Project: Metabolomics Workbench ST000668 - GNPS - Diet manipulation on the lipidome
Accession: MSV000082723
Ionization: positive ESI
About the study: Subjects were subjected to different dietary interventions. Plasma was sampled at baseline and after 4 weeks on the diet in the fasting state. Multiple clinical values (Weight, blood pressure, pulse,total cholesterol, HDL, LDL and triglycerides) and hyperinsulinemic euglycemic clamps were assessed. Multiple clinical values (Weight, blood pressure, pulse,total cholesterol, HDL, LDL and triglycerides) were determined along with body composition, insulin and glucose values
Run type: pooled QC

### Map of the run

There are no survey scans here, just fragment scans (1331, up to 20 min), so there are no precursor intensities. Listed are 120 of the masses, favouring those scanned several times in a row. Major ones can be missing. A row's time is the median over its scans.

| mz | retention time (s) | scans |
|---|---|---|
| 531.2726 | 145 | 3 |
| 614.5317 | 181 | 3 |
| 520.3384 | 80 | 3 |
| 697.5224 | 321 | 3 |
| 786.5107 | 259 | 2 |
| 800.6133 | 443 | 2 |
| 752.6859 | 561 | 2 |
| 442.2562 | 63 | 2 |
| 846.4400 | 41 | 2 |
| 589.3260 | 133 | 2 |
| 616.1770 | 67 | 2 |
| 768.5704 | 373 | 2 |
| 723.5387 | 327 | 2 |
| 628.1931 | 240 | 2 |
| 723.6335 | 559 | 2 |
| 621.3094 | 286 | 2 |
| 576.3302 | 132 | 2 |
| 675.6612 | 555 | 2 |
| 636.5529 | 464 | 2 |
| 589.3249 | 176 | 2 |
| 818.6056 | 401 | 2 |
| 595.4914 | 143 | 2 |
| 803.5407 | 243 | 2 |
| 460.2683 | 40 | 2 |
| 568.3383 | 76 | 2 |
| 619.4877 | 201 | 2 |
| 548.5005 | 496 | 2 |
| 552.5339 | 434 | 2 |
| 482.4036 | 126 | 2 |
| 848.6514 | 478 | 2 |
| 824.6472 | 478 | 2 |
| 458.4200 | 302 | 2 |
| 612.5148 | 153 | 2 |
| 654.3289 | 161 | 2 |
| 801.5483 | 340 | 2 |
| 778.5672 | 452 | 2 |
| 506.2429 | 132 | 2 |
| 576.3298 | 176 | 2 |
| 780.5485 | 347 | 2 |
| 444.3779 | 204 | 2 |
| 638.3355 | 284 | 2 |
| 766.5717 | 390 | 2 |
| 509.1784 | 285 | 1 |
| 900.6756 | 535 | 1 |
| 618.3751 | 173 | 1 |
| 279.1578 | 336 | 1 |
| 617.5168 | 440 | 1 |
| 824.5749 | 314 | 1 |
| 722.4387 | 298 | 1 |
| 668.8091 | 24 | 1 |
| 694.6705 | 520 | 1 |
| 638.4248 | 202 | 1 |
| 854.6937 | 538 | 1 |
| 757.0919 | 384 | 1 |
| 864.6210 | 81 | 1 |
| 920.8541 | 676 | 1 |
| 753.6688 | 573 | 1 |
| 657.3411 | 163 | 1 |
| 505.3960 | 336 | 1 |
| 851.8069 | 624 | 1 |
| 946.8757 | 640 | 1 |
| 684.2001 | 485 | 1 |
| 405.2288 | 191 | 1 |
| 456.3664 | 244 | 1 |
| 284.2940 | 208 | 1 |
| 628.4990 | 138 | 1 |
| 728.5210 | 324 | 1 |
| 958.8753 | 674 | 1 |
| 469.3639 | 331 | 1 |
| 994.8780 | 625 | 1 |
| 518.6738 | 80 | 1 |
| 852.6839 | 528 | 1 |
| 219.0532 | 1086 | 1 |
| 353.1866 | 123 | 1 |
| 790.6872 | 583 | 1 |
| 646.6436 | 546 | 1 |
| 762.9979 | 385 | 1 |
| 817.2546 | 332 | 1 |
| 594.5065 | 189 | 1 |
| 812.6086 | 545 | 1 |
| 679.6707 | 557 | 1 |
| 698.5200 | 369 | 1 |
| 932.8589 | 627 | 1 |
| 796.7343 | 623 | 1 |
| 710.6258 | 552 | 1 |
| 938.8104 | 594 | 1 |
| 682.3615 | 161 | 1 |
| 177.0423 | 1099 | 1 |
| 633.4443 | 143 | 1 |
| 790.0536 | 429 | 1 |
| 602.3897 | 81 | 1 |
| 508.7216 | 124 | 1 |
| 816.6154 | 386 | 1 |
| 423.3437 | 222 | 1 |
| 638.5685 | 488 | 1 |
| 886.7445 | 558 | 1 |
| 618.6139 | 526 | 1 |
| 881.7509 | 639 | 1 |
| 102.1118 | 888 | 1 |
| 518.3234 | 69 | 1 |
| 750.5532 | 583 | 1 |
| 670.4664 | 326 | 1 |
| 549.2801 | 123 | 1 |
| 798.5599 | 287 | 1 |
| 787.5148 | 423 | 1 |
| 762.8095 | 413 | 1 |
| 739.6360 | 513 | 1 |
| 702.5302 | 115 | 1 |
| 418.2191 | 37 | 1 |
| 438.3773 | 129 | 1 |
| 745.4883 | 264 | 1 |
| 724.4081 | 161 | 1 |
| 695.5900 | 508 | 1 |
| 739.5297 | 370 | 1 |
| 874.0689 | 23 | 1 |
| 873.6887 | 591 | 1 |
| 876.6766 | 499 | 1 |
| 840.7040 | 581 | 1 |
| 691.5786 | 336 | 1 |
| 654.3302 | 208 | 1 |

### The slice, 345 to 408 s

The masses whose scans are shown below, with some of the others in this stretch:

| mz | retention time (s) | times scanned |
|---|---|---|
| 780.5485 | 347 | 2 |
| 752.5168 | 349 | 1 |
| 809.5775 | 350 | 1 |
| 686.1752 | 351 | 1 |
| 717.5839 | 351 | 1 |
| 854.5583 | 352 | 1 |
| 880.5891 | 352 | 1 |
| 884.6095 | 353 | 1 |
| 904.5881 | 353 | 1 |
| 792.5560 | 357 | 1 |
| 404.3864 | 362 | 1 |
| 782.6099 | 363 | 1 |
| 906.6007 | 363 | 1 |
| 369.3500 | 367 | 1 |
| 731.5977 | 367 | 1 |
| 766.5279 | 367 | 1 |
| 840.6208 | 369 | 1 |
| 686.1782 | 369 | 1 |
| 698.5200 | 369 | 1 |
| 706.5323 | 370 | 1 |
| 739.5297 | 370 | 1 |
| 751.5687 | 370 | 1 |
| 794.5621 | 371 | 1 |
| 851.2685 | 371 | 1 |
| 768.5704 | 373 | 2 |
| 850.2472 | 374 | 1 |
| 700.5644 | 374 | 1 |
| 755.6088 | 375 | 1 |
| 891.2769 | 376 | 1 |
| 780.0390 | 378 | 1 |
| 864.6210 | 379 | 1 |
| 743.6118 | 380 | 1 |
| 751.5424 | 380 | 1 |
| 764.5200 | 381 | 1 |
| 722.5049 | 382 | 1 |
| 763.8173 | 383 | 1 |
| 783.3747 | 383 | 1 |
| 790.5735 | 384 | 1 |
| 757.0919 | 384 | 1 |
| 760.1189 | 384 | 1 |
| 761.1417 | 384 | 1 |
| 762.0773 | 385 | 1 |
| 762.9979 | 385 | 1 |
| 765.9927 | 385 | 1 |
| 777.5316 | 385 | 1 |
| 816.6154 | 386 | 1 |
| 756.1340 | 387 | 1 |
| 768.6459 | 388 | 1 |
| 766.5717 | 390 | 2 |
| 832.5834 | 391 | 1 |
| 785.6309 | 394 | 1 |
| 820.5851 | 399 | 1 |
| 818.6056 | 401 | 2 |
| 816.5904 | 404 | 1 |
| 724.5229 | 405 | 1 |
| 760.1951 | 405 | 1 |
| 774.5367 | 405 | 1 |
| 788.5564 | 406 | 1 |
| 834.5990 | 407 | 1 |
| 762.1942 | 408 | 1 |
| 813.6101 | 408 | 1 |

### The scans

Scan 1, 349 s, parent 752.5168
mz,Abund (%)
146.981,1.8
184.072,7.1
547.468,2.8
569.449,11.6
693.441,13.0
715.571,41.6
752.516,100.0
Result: Best ion formula, uncertain: C40H76NNaO8P+.

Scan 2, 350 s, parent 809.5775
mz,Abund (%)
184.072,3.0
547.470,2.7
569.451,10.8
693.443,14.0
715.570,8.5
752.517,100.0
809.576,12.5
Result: Best ion formula, uncertain: C45H82N2O8P+. (p = 0.61).
Fragment ions: m/z 752.517 C42H75NO8P+ (loss of C3H7N); m/z 809.576 precursor

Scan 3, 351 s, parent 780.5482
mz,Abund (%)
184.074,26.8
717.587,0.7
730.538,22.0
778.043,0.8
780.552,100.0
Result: Likely formula C44H78NO8P ([M+H]+, ion C44H79NO8P+). (p = 0.81). Class: Glycerophospholipids.
Fragment ions: m/z 184.074 C5H15NO4P+; m/z 730.538 C40H77NO8P+ (loss of C4H2); m/z 780.552 precursor

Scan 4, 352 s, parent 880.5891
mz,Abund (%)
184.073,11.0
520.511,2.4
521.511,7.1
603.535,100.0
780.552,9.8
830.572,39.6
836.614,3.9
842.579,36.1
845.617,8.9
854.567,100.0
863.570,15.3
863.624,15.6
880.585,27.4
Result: Best ion formula, uncertain: C45H87NO13P+. A better scan would help confirm this. (p = 0.84).
Fragment ions: m/z 184.073 C5H15NO4P+; m/z 603.535 C39H71O4+; m/z 830.572 C41H85NO13P+ (loss of C4H2); m/z 842.579 C42H85NO13P+ (loss of C3H2); m/z 863.570 C45H84O13P+ (loss of NH3); m/z 880.585 precursor

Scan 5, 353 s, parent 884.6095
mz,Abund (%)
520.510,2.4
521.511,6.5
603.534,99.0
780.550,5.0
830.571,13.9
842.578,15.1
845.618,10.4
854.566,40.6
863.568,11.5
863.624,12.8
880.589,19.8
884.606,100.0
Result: A weak lead: Hex2Cer 34:1;O2, C46H87NO13, [M+Na]+. This ion alone may not settle the call. (p = 0.51).
Fragment ions: m/z 854.566 C45H83NaO13+•; m/z 884.606 precursor

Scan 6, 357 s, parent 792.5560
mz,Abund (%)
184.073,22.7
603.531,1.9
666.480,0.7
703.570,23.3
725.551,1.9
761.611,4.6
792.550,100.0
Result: Best ion formula, uncertain: C45H79NO8P+. A better scan would help confirm this.

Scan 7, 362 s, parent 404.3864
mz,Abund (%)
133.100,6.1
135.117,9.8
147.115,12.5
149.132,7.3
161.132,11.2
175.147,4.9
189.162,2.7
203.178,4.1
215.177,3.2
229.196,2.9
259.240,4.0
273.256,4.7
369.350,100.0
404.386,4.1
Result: Ion formula C27H50NO+; adduct and structure open. (p = 0.98). Class: Steroids and steroid derivatives.
Fragment ions: m/z 133.100 C10H13+; m/z 135.117 C10H15+; m/z 149.132 C11H17+; m/z 161.132 C12H17+; m/z 175.147 C13H19+; m/z 203.178 C15H23+; m/z 273.256 C20H33+; m/z 369.350 C27H45+ (loss of H2O + NH3); m/z 404.386 precursor

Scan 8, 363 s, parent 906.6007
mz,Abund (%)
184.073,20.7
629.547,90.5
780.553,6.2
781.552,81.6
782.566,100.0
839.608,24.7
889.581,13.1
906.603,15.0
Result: Ion formula C47H89NO13P+; adduct and structure open. (p = 0.92). Class: Glycerophospholipids. A better scan would help confirm this.
Fragment ions: m/z 184.073 C5H15NO4P+; m/z 629.547 C41H73O4+; m/z 780.553 C44H79NO8P+; m/z 889.581 C47H86O13P+ (loss of NH3); m/z 906.603 precursor

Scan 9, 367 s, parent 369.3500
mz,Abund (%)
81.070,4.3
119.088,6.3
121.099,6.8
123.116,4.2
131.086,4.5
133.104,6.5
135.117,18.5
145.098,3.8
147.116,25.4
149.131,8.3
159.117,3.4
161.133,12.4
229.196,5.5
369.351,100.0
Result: Ion formula C27H45+; adduct and structure open. A better scan would help confirm this.

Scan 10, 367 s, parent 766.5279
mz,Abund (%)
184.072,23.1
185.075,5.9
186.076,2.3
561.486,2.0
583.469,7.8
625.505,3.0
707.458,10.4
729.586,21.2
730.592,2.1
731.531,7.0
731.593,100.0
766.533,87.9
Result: Best ion formula, uncertain: C41H78NNaO8P+. This ion alone may not settle the call.

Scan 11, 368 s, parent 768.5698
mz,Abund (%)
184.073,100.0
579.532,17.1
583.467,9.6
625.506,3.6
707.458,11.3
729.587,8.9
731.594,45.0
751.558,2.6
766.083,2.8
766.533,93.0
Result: Best ion formula, uncertain: C40H83NO10P+.

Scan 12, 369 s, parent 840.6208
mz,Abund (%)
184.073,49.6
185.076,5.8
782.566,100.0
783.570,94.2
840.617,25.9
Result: Best ion formula, uncertain: C47H88N2O8P+.

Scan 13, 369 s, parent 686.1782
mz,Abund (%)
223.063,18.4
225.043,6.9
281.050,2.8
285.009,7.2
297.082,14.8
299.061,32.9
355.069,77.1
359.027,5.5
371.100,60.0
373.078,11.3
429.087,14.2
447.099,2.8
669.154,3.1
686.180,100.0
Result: Reads as siloxane background ion. (p = 0.95)

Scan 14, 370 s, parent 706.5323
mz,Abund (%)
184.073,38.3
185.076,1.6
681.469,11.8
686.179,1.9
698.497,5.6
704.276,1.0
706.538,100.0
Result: Level 3: PC 30:0 | C38H76NO8P | [M+H]+. Only the total of carbons and double bonds is known.
Fragment ions: m/z 184.073 C5H15NO4P+; m/z 706.538 precursor

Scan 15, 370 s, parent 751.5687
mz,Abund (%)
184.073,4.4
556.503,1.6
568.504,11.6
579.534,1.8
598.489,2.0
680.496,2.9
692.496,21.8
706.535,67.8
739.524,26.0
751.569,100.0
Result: Likely formula C41H81N2O6P ([M+Na]+, ion C41H81N2NaO6P+). (p = 0.80). Class: Sphingolipids.
Fragment ions: m/z 680.496 C37H72NNaO6P+ (loss of C4H9N); m/z 692.496 C38H72NNaO6P+ (loss of C3H9N); m/z 751.569 precursor

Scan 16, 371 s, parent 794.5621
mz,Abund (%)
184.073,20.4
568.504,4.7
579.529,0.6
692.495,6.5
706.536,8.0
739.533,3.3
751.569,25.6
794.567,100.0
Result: Ion formula C45H81NO8P+; adduct and structure open. (p = 0.92). Class: Glycerophospholipids.
Fragment ions: m/z 184.073 C5H15NO4P+; m/z 692.495 C44H69O4P+•; m/z 794.567 precursor

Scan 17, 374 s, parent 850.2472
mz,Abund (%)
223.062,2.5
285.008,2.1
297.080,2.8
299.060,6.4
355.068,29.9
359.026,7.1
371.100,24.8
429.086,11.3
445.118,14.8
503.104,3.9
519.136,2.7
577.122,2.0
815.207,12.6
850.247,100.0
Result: Reads as siloxane background ion. (p = 0.95)

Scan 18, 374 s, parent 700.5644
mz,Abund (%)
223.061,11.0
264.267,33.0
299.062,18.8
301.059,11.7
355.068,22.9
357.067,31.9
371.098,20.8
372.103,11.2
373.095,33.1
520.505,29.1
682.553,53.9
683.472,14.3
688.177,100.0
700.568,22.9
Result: Best ion formula, uncertain: C40H78NO8+. A better scan would help confirm this.

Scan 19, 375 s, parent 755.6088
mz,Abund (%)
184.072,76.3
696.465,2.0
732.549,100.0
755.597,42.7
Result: Best ion formula, uncertain: C43H84N2O6P+. A better scan would help confirm this.

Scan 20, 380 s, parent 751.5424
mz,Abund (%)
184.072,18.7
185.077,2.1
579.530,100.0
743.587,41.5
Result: Likely formula C40H79O10P ([M+H]+, ion C40H80O10P+). (p = 0.81)

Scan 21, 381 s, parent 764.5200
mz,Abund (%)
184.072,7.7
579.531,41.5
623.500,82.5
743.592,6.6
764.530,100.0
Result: Best ion formula, uncertain: C43H75NO8P+. A better scan would help confirm this.

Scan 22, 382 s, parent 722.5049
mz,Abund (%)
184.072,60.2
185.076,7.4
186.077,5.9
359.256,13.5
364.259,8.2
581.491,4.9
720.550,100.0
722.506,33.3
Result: Best ion formula, uncertain: C41H73NO7P+.

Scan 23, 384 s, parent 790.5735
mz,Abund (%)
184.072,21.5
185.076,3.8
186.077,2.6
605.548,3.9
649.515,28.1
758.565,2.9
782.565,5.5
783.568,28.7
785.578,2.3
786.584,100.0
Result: Ion formula C46H81NO7P+; adduct and structure open. Much of the strong signal is not assigned to this ion.

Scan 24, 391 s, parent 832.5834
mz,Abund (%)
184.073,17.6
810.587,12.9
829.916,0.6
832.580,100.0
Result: Likely formula C48H82NO8P ([M+H]+, ion C48H83NO8P+). (p = 0.81). Class: Glycerophospholipids.
Fragment ions: m/z 184.073 C5H15NO4P+; m/z 832.580 precursor

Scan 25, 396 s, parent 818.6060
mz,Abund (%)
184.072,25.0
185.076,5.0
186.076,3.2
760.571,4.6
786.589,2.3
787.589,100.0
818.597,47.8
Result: Likely formula C48H84NO7P ([M+H]+, ion C48H85NO7P+). (p = 0.79). Class: Glycerophospholipids. A better scan would help confirm this.
Fragment ions: m/z 184.072 C5H15NO4P+; m/z 787.589 C47H82NO6P+•; m/z 818.597 precursor

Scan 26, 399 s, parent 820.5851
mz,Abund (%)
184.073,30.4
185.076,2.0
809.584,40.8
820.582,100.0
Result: Best ion formula, uncertain: C47H83NO8P+.

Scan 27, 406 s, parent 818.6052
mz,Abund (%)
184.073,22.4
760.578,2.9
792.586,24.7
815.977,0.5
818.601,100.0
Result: Best ion formula, uncertain: C48H85NO7P+. (p = 0.65).
Fragment ions: m/z 184.073 C5H15NO4P+; m/z 760.578 C46H81O6P+•; m/z 792.586 C46H83NO7P+ (loss of C2H2); m/z 818.601 precursor

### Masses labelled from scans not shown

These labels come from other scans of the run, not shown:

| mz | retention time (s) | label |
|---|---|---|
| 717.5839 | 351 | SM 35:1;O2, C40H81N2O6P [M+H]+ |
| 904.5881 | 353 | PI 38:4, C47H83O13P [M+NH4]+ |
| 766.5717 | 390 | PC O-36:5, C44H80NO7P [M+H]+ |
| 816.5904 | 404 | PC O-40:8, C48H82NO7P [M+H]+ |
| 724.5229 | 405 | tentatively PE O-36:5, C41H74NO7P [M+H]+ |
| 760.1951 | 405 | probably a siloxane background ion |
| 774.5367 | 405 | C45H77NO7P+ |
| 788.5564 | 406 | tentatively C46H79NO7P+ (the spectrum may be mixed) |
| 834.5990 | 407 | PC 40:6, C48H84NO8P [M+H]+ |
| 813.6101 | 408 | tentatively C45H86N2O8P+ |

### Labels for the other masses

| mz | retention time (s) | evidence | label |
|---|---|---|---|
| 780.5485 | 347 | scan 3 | probably C44H78NO8P [M+H]+ |
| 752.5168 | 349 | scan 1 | tentatively C40H76NNaO8P+ |
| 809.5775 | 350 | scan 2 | tentatively C45H82N2O8P+ |
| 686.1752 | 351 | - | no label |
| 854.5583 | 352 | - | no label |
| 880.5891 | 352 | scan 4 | tentatively C45H87NO13P+ |
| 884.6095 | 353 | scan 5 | tentatively Hex2Cer 34:1;O2, C46H87NO13 [M+Na]+ |
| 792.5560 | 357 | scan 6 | tentatively C45H79NO8P+ |
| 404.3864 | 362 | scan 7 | C27H50NO+ |
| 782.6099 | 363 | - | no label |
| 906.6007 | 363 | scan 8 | probably C47H89NO13P+ |
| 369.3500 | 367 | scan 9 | probably C27H45+ |
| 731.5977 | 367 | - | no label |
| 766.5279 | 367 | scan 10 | tentatively C41H78NNaO8P+ |
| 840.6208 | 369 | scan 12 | perhaps an isotope peak of C47H88N2O8P+ |
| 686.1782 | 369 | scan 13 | probably a siloxane background ion |
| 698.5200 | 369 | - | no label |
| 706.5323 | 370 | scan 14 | PC 30:0, C38H76NO8P [M+H]+ |
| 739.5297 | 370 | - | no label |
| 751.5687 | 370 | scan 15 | probably C41H81N2O6P [M+Na]+ |
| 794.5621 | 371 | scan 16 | C45H81NO8P+ |
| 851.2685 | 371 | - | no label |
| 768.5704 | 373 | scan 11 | tentatively C40H83NO10P+ |
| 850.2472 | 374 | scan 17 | probably a siloxane background ion |
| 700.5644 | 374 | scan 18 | tentatively C40H78NO8+ |
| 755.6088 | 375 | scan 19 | tentatively C43H84N2O6P+ |
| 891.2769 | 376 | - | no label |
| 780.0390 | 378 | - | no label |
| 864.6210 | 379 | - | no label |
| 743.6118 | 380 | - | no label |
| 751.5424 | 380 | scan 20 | probably C40H79O10P [M+H]+ |
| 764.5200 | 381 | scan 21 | tentatively C43H75NO8P+ |
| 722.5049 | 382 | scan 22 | tentatively C41H73NO7P+ |
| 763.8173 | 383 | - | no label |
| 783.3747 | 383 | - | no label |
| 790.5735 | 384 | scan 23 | probably C46H81NO7P+ (the spectrum may be mixed) |
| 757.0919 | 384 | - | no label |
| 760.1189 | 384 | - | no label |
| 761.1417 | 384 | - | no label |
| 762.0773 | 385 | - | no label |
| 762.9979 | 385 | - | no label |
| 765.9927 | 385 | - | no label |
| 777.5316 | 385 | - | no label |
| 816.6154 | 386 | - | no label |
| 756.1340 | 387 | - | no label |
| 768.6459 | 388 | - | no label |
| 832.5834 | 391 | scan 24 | probably C48H82NO8P [M+H]+ |
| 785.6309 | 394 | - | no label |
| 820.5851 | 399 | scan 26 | tentatively C47H83NO8P+ |
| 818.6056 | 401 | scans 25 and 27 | probably C48H84NO7P [M+H]+ |
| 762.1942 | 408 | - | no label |